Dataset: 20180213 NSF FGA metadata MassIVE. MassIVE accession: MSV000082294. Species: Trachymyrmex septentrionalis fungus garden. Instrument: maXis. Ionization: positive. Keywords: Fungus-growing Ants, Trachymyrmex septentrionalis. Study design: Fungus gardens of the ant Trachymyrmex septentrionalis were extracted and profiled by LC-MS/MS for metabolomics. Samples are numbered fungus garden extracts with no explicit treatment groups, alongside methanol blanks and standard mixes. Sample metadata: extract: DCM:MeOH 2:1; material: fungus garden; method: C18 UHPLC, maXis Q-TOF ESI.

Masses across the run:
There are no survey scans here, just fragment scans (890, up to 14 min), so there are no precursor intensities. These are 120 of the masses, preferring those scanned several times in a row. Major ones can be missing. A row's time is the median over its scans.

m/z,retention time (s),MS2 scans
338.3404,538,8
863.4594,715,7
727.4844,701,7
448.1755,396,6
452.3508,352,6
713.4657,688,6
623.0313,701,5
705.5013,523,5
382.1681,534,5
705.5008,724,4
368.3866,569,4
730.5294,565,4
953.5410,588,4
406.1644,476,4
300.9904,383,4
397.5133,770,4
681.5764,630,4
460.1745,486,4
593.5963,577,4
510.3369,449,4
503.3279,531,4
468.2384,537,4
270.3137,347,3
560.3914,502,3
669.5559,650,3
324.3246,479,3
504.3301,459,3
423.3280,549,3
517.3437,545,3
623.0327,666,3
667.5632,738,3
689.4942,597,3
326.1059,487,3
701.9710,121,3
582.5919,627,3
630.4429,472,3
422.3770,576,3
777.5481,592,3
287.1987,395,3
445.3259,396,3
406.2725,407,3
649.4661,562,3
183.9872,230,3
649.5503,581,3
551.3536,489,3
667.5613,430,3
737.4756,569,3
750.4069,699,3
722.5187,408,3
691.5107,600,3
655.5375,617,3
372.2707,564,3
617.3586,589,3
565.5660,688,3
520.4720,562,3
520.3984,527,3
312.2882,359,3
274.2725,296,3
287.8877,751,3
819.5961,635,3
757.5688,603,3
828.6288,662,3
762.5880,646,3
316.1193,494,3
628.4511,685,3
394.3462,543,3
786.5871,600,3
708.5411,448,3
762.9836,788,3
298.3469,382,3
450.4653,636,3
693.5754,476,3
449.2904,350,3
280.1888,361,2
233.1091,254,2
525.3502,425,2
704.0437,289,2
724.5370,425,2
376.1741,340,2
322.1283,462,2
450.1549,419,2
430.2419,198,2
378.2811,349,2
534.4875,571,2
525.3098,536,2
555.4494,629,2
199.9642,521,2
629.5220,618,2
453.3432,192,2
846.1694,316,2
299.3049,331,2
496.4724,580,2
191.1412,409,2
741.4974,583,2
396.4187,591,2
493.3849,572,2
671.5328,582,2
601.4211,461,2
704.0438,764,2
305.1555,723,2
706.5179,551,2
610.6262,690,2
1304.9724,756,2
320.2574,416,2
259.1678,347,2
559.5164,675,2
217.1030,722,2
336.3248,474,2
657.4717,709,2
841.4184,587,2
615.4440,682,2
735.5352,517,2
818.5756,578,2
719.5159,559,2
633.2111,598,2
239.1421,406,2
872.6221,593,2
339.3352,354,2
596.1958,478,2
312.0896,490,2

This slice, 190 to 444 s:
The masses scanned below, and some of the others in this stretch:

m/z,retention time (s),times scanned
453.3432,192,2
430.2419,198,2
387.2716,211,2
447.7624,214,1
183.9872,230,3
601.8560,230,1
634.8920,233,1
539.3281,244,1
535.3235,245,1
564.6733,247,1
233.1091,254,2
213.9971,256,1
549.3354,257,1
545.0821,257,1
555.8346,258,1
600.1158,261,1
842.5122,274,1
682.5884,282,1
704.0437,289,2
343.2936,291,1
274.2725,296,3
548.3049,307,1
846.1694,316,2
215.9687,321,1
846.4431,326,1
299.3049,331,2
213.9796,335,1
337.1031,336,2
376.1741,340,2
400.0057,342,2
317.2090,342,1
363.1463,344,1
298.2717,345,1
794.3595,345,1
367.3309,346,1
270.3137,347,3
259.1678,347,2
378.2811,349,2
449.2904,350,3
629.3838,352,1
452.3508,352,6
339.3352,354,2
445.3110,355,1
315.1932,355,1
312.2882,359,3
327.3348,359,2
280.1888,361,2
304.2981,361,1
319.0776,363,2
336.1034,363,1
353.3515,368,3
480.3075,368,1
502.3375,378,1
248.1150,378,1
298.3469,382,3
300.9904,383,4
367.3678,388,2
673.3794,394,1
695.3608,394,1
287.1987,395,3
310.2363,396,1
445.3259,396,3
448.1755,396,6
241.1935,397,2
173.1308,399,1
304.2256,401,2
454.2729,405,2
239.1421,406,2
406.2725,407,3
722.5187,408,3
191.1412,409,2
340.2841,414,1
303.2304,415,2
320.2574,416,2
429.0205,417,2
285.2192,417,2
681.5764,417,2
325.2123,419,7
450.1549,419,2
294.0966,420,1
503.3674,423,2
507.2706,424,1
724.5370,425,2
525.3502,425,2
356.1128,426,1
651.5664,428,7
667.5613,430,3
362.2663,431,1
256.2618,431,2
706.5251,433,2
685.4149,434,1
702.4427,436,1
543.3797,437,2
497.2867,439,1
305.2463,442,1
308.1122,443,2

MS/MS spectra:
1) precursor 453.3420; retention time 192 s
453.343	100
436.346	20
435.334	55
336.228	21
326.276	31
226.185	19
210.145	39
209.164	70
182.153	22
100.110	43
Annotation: The ion is C24H45N4O4+. Class: Lactams.
Annotated peaks: 182.153: C11H20NO+ | 209.164: C12H21N2O+ | 210.145: C7H20N3O4+ | 336.228: C18H30N3O3+ | 435.334: C24H43N4O3+ (loss of H2O) | 453.343: C24H45N4O4+ (precursor)

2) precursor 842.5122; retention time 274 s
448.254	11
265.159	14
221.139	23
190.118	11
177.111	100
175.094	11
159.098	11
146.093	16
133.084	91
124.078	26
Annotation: Unassigned.

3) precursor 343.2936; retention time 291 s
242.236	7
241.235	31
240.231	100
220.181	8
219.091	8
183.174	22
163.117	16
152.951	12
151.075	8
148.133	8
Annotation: The ion is C19H39N2O3+. Class: Carboxylic acids and derivatives.
Annotated peaks: 148.133: C7H18NO2+ | 151.075: C9H11O2+ | 183.174: C12H23O+ | 240.231: C15H30NO+

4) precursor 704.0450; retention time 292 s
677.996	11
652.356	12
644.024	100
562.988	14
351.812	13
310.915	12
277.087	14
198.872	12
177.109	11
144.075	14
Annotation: Neutral losses: C2H4O2 to 644.024. Low-mass fragments fit 144.075 C5H10N3O2+.

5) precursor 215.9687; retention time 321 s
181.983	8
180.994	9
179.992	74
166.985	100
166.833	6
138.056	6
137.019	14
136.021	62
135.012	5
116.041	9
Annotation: Ion C8H7ClNS2+, likely [M+H]+ of C8H6ClNS2; structure open. Class: Benzothiazoles.
Annotated peaks: 136.021: C7H6NS+ (loss of CHClS) | 179.992: C8H6NS2+ (loss of HCl) | 181.983: C8H5ClNS+ (loss of H2S)
Candidates for C8H6ClNS2 [M+H]+, with the chance of each: 2-(chloromethylsulfanyl)-1,3-benzothiazole, ClCSc1nc2ccccc2s1, p=47% | something else, p=53%

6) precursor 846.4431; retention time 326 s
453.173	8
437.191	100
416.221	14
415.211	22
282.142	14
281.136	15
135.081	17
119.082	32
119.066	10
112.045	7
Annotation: Low-mass fragments fit 135.081 C9H11O+.

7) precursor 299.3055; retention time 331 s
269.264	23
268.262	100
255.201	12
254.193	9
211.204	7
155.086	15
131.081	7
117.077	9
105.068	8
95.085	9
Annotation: Ion C18H39N2O+, likely [M+H]+ of C18H38N2O; structure open.
Annotated peaks: 95.085: C7H11+ | 105.068: C8H9+ | 211.204: C14H27O+ (loss of C4H12N2) | 268.262: C17H34NO+ (loss of CH5N)

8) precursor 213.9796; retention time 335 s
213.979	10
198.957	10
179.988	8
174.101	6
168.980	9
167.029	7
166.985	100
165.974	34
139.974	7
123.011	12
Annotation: Likely inorganic or metal-containing ion.

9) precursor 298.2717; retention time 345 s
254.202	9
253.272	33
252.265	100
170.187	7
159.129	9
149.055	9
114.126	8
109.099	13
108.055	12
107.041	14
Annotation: Neutral losses: CH2O2 to 252.265. Low-mass fragments fit 114.126 C7H16N+.

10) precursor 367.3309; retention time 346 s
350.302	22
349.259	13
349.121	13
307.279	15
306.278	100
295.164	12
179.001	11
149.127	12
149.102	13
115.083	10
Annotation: Tentative composition C22H43N2O2+.
Annotated peaks: 149.127: C6H17N2O2+ | 306.278: C20H36NO+ (loss of C2H7NO) | 350.302: C22H40NO2+ (loss of NH3)
Candidates, with the chance of each: N-[2-(2-hydroxyethylamino)ethyl]octadeca-9,12-dienamide, CCCCCC=CCC=CCCCCCCCC(=O)NCCNCCO as [M+H]+, p=17% | CCCCCCC(O)CC=CCCCCCCCC(=O)NCCNCCO as [M+H-H2O]+, p=11% | something else, p=72%

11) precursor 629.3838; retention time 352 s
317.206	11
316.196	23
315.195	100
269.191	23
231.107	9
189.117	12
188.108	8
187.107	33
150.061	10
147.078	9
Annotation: The ion is C40H53O6+. A better scan would help confirm this.
Annotated peaks: 269.191: C19H25O+ | 315.195: C20H27O3+

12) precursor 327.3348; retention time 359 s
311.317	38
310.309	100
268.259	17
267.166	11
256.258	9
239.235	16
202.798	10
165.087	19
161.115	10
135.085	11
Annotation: Ion C20H43N2O+, likely [M+H]+ of C20H42N2O; structure open.
Annotated peaks: 239.235: C16H31O+ (loss of C4H12N2) | 310.309: C20H40NO+ (loss of NH3)
Candidates for C20H42N2O [M+H]+, with the chance of each: N-(2-aminoethyl)octadecanamide, CCCCCCCCCCCCCCCCCC(=O)NCCN, p=15% | palmitoylputrescine, CCCCCCCCCCCCCCCC(=O)NCCCCN, p=14% | 4-amino-N-hexadecylbutanamide, CCCCCCCCCCCCCCCCNC(=O)CCCN, p=4% | something else, p=67%

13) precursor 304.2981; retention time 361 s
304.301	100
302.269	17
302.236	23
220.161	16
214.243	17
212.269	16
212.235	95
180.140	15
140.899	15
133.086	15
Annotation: Tentative composition C21H38N+. Much of the strong signal is not assigned to this ion.

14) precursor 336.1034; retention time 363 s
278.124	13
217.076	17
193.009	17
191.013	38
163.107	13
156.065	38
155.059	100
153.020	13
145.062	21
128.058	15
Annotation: Ranked ion formulas (unconfirmed): C11H18N3O9+, score 0.10.

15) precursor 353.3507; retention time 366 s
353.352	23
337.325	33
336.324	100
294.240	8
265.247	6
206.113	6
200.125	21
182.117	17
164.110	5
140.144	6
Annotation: Ion C22H45N2O+, likely [M+H]+ of C22H44N2O; structure open.
Annotated peaks: 140.144: C9H18N+ | 336.324: C22H42NO+ (loss of NH3) | 353.352: C22H45N2O+ (precursor)

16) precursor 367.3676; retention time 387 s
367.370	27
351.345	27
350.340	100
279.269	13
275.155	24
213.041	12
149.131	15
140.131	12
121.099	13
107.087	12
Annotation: A weak lead: FA 19:1 amide of putrescine, C23H46N2O, [M+H]+.
Annotated peaks: 149.131: C11H17+ | 279.269: C19H35O+ (loss of C4H12N2) | 350.340: C23H44NO+ (loss of NH3) | 367.370: C23H47N2O+ (precursor)

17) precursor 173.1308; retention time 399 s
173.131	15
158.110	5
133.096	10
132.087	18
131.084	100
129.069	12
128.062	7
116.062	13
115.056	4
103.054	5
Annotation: The ion is C13H17+.
Annotated peaks: 103.054: C8H7+ (loss of C5H10) | 129.069: C10H9+ (loss of C3H8) | 131.084: C10H11+ (loss of C3H6) | 173.131: C13H17+ (precursor)
Candidates for C13H18O [M+H-H2O]+, with the chance of each: 4-(4-propan-2-ylphenyl)but-3-en-2-ol, CC(O)C=Cc1ccc(C(C)C)cc1, p=6% | 2-(5,6,7,8-tetrahydronaphthalen-2-yl)propan-2-ol, CC(C)(O)c1ccc2c(c1)CCCC2, p=5% | something else, p=89%

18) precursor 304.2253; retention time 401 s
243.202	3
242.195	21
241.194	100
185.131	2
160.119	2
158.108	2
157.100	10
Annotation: The ion is C19H30NO2+.
Annotated peaks: 157.100: C12H13+ | 241.194: C18H25+ (loss of CH5NO2)

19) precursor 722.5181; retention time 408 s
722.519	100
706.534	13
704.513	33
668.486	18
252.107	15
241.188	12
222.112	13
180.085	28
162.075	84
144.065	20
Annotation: The ion is C41H72NO9+.
Annotated peaks: 144.065: C6H10NO3+ | 162.075: C6H12NO4+ | 180.085: C6H14NO5+ | 222.112: C12H16NO3+ | 252.107: C9H18NO7+ | 668.486: C41H66NO6+ (loss of 3 H2O) | 704.513: C41H70NO8+ (loss of H2O) | 722.519: C41H72NO9+ (precursor)

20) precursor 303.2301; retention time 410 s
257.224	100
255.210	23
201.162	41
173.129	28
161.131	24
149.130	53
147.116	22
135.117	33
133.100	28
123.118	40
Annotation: The ion is C20H31O2+.
Annotated peaks: 123.118: C9H15+ | 133.100: C10H13+ | 135.117: C10H15+ | 147.116: C11H15+ | 161.131: C12H17+ | 201.162: C15H21+ | 255.210: C19H27+ (loss of CH4O2) | 257.224: C19H29+ (loss of CH2O2)

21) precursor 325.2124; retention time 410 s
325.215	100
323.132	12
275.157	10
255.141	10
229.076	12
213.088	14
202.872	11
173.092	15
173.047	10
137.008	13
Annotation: The ion is C20H30NaO2+. This ion alone may not settle the call.

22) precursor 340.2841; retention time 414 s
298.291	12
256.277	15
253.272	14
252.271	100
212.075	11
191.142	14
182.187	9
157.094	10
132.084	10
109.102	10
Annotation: Tentative composition C20H38NO3+.

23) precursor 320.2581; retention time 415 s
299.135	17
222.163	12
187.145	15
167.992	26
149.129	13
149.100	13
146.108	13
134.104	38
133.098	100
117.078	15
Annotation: Tentative composition C20H34NO2+. Much of the strong signal is not assigned to this ion.

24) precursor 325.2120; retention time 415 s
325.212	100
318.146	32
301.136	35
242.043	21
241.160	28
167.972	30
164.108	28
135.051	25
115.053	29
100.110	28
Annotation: Tentative composition C20H30NaO2+. This ion alone may not settle the call. Much of the strong signal is not assigned to this ion.

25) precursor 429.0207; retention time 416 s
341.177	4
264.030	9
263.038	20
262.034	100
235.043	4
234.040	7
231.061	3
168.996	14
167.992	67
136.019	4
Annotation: Ranked ion formulas (unconfirmed): C10H15N4O11P2+, score 0.18.

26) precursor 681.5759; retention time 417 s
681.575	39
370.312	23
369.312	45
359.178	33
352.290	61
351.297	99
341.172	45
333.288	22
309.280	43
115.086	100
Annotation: Ion C40H77N2O6+, likely [M+H]+ of C40H76N2O6; structure open.
Annotated peaks: 115.086: C5H11N2O+ | 309.280: C20H37O2+ | 333.288: C21H37N2O+ | 351.297: C21H39N2O2+ | 370.312: C25H40NO+ | 681.575: C40H77N2O6+ (precursor)
Candidates for C40H76N2O6 [M+H]+, with the chance of each: CCCCCCCCCCCCCC(CC(=O)NC(CCCN)C(=O)O)OC(=O)C(O)CCCCCCCCC1CC1CCCCCC, p=37% | CCCCCCCCCCCCCC(CC(=O)NC(CCCN)C(=O)O)OC(=O)CC(O)CCCCCCCC1CC1CCCCCC, p=23% | something else, p=40%

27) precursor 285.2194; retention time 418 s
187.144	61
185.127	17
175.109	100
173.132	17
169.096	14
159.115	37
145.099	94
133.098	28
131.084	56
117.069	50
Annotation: The ion is C20H29O+. A better scan would help confirm this. Much of the strong signal is not assigned to this ion.

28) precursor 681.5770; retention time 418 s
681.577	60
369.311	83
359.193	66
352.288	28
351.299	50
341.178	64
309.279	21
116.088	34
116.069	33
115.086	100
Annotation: Tentative composition C40H77N2O6+.

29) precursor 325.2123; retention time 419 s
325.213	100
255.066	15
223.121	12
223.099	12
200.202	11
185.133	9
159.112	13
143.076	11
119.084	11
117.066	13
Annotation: The ion is C20H30NaO2+. This ion alone may not settle the call.

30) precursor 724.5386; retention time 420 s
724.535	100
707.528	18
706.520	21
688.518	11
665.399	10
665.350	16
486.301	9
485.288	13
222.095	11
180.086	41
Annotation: Neutral losses: 2 H2O to 688.518.

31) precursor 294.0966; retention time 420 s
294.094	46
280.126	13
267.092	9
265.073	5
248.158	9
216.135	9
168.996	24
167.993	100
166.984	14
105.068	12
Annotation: Ranked ion formulas (unconfirmed): C14H16NO6+, score 0.53. If right, neutral C14H15NO6, [M+H]+.

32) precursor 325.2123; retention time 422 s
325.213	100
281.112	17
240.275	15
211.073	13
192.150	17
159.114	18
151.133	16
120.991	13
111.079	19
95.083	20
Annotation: The ion is C20H30NaO2+. This ion alone may not settle the call.

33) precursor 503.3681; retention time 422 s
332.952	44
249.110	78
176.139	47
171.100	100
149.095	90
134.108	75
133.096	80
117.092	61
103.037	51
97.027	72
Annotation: Low-mass fragments fit 133.096 C5H13N2O2+, 117.092 C6H13O2+, 103.037 C4H7O3+.

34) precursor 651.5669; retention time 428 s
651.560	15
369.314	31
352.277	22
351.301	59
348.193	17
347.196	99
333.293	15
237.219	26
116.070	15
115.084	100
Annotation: Tentative composition C39H75N2O5+.

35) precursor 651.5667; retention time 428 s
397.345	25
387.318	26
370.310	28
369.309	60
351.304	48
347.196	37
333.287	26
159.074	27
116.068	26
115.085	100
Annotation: Tentative composition C39H75N2O5+.

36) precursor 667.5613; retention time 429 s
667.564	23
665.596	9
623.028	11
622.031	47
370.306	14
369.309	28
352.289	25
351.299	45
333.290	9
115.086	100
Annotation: Ion C39H75N2O6+, likely [M+H]+ of C39H74N2O6; structure open. Class: Carboxylic acids and derivatives. A better scan would help confirm this.
Annotated peaks: 115.086: C5H11N2O+ | 333.290: C21H37N2O+ | 351.299: C21H39N2O2+ | 369.309: C21H41N2O3+ | 667.564: C39H75N2O6+ (precursor)

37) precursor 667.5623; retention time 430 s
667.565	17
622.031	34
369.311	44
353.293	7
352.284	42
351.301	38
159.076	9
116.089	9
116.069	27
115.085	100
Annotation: Ion C39H75N2O6+, likely [M+H]+ of C39H74N2O6; structure open. Class: Carboxylic acids and derivatives.
Annotated peaks: 115.085: C5H11N2O+ | 116.069: C5H10NO2+ | 159.076: C6H11N2O3+ | 352.284: C21H38NO3+ | 353.293: C24H37N2+ | 369.311: C21H41N2O3+ | 667.565: C39H75N2O6+ (precursor)

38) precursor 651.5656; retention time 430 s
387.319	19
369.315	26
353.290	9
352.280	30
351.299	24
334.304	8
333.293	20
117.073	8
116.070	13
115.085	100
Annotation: Tentative composition C39H75N2O5+.
Annotated peaks: 115.085: C5H11N2O+ | 116.070: C5H10NO2+ | 351.299: C21H39N2O2+ | 387.319: C21H43N2O4+
Candidates for C39H74N2O5 [M+H]+, with the chance of each: CCCCCCCCC=CCCCCCCCC(=O)OC(CCCCCCCC)CCCCCCC(=O)NC(CCCN)C(=O)O, p=19% | CCCCCCCCC=CCCCC(CCCCCCCC(=O)NC(CCCN)C(=O)O)OC(=O)CCCCCCCCCCC, p=5% | something else, p=76%

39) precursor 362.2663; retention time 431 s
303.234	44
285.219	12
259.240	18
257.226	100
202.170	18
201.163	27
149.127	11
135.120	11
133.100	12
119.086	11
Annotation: The ion is C22H36NO3+.
Annotated peaks: 119.086: C9H11+ | 133.100: C10H13+ | 201.163: C15H21+ | 257.226: C19H29+ | 259.240: C19H31+ | 285.219: C20H29O+ (loss of C2H7NO2)

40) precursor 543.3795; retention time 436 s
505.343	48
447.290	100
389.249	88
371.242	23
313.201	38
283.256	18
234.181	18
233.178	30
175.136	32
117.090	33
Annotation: Unassigned.

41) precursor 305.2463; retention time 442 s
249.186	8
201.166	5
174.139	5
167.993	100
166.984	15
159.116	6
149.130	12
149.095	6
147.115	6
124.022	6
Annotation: Tentative composition C20H33O2+. Much of the strong signal is not assigned to this ion.

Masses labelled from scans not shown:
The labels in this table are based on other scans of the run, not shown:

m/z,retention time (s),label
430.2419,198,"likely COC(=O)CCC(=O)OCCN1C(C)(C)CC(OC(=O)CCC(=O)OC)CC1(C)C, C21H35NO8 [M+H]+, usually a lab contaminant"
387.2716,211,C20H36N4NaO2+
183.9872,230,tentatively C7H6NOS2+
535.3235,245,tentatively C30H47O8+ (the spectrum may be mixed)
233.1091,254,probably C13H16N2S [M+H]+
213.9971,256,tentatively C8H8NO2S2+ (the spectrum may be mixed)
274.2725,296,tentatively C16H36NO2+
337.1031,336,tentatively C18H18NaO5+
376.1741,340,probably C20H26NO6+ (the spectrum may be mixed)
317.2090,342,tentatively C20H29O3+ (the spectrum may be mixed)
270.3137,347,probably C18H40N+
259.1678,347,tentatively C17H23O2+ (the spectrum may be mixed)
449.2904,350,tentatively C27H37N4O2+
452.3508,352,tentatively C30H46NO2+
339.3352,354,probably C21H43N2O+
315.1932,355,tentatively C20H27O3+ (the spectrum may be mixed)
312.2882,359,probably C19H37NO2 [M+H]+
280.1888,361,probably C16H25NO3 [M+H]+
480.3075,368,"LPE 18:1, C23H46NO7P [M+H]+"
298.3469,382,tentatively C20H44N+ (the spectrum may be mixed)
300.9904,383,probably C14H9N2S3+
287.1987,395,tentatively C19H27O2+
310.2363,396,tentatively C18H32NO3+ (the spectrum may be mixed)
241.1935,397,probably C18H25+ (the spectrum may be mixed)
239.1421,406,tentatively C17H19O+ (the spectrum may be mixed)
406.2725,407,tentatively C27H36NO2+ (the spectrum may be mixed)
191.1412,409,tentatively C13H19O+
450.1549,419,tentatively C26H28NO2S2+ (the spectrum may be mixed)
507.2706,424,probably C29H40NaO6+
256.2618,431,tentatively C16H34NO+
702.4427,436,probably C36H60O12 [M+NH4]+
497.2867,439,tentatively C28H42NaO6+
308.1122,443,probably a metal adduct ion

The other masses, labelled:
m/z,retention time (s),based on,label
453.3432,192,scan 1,C24H45N4O4+
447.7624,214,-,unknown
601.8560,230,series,"probably an ethoxylated polymer, one of a series 44.026 Da apart in neutral mass"
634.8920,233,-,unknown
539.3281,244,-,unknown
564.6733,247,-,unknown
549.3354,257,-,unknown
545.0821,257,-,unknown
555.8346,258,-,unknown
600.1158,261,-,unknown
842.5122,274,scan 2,unknown
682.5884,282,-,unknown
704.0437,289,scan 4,unknown
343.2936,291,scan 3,C19H39N2O3+
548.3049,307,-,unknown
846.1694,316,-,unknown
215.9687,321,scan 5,probably C8H6ClNS2 [M+H]+
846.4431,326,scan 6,unknown
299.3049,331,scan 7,probably C18H38N2O [M+H]+
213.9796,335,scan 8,probably an inorganic or metal-containing ion
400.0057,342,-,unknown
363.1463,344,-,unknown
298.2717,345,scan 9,unknown
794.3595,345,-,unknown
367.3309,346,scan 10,tentatively C22H43N2O2+
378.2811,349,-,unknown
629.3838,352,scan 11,probably C40H53O6+
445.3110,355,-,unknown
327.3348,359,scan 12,probably C20H42N2O [M+H]+
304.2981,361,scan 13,tentatively C21H38N+ (the spectrum may be mixed)
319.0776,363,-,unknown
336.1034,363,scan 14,unknown
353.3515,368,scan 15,probably C22H44N2O [M+H]+
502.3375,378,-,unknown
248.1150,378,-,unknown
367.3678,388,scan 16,"tentatively FA 19:1 amide of putrescine, C23H46N2O [M+H]+"
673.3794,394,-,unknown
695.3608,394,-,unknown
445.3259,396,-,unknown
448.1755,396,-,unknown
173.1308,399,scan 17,C13H17+
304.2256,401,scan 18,C19H30NO2+
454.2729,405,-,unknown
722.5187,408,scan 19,C41H72NO9+
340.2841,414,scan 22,tentatively C20H38NO3+
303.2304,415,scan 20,C20H31O2+
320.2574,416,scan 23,tentatively C20H34NO2+ (the spectrum may be mixed)
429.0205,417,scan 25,unknown
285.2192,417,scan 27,probably C20H29O+ (the spectrum may be mixed)
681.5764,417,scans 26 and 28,probably C40H76N2O6 [M+H]+
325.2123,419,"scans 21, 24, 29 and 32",probably C20H30NaO2+
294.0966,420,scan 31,unknown
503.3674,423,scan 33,unknown
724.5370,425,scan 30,unknown
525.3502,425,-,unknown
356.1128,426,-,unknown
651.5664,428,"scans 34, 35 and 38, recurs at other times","tentatively C39H75N2O5+ (perhaps background, or a peak's tail)"
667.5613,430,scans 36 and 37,probably C39H74N2O6 [M+H]+
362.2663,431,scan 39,C22H36NO3+
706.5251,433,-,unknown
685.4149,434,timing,probably [M+H]+ of the molecule that gives 702.4427 (C36H60O12)
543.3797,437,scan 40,unknown
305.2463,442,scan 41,tentatively C20H33O2+ (the spectrum may be mixed)

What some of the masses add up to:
- At 436 s, 2 masses probably come from one molecule, C36H60O12: 702.4427 [M+NH4]+ and 685.4149 [M+H]+.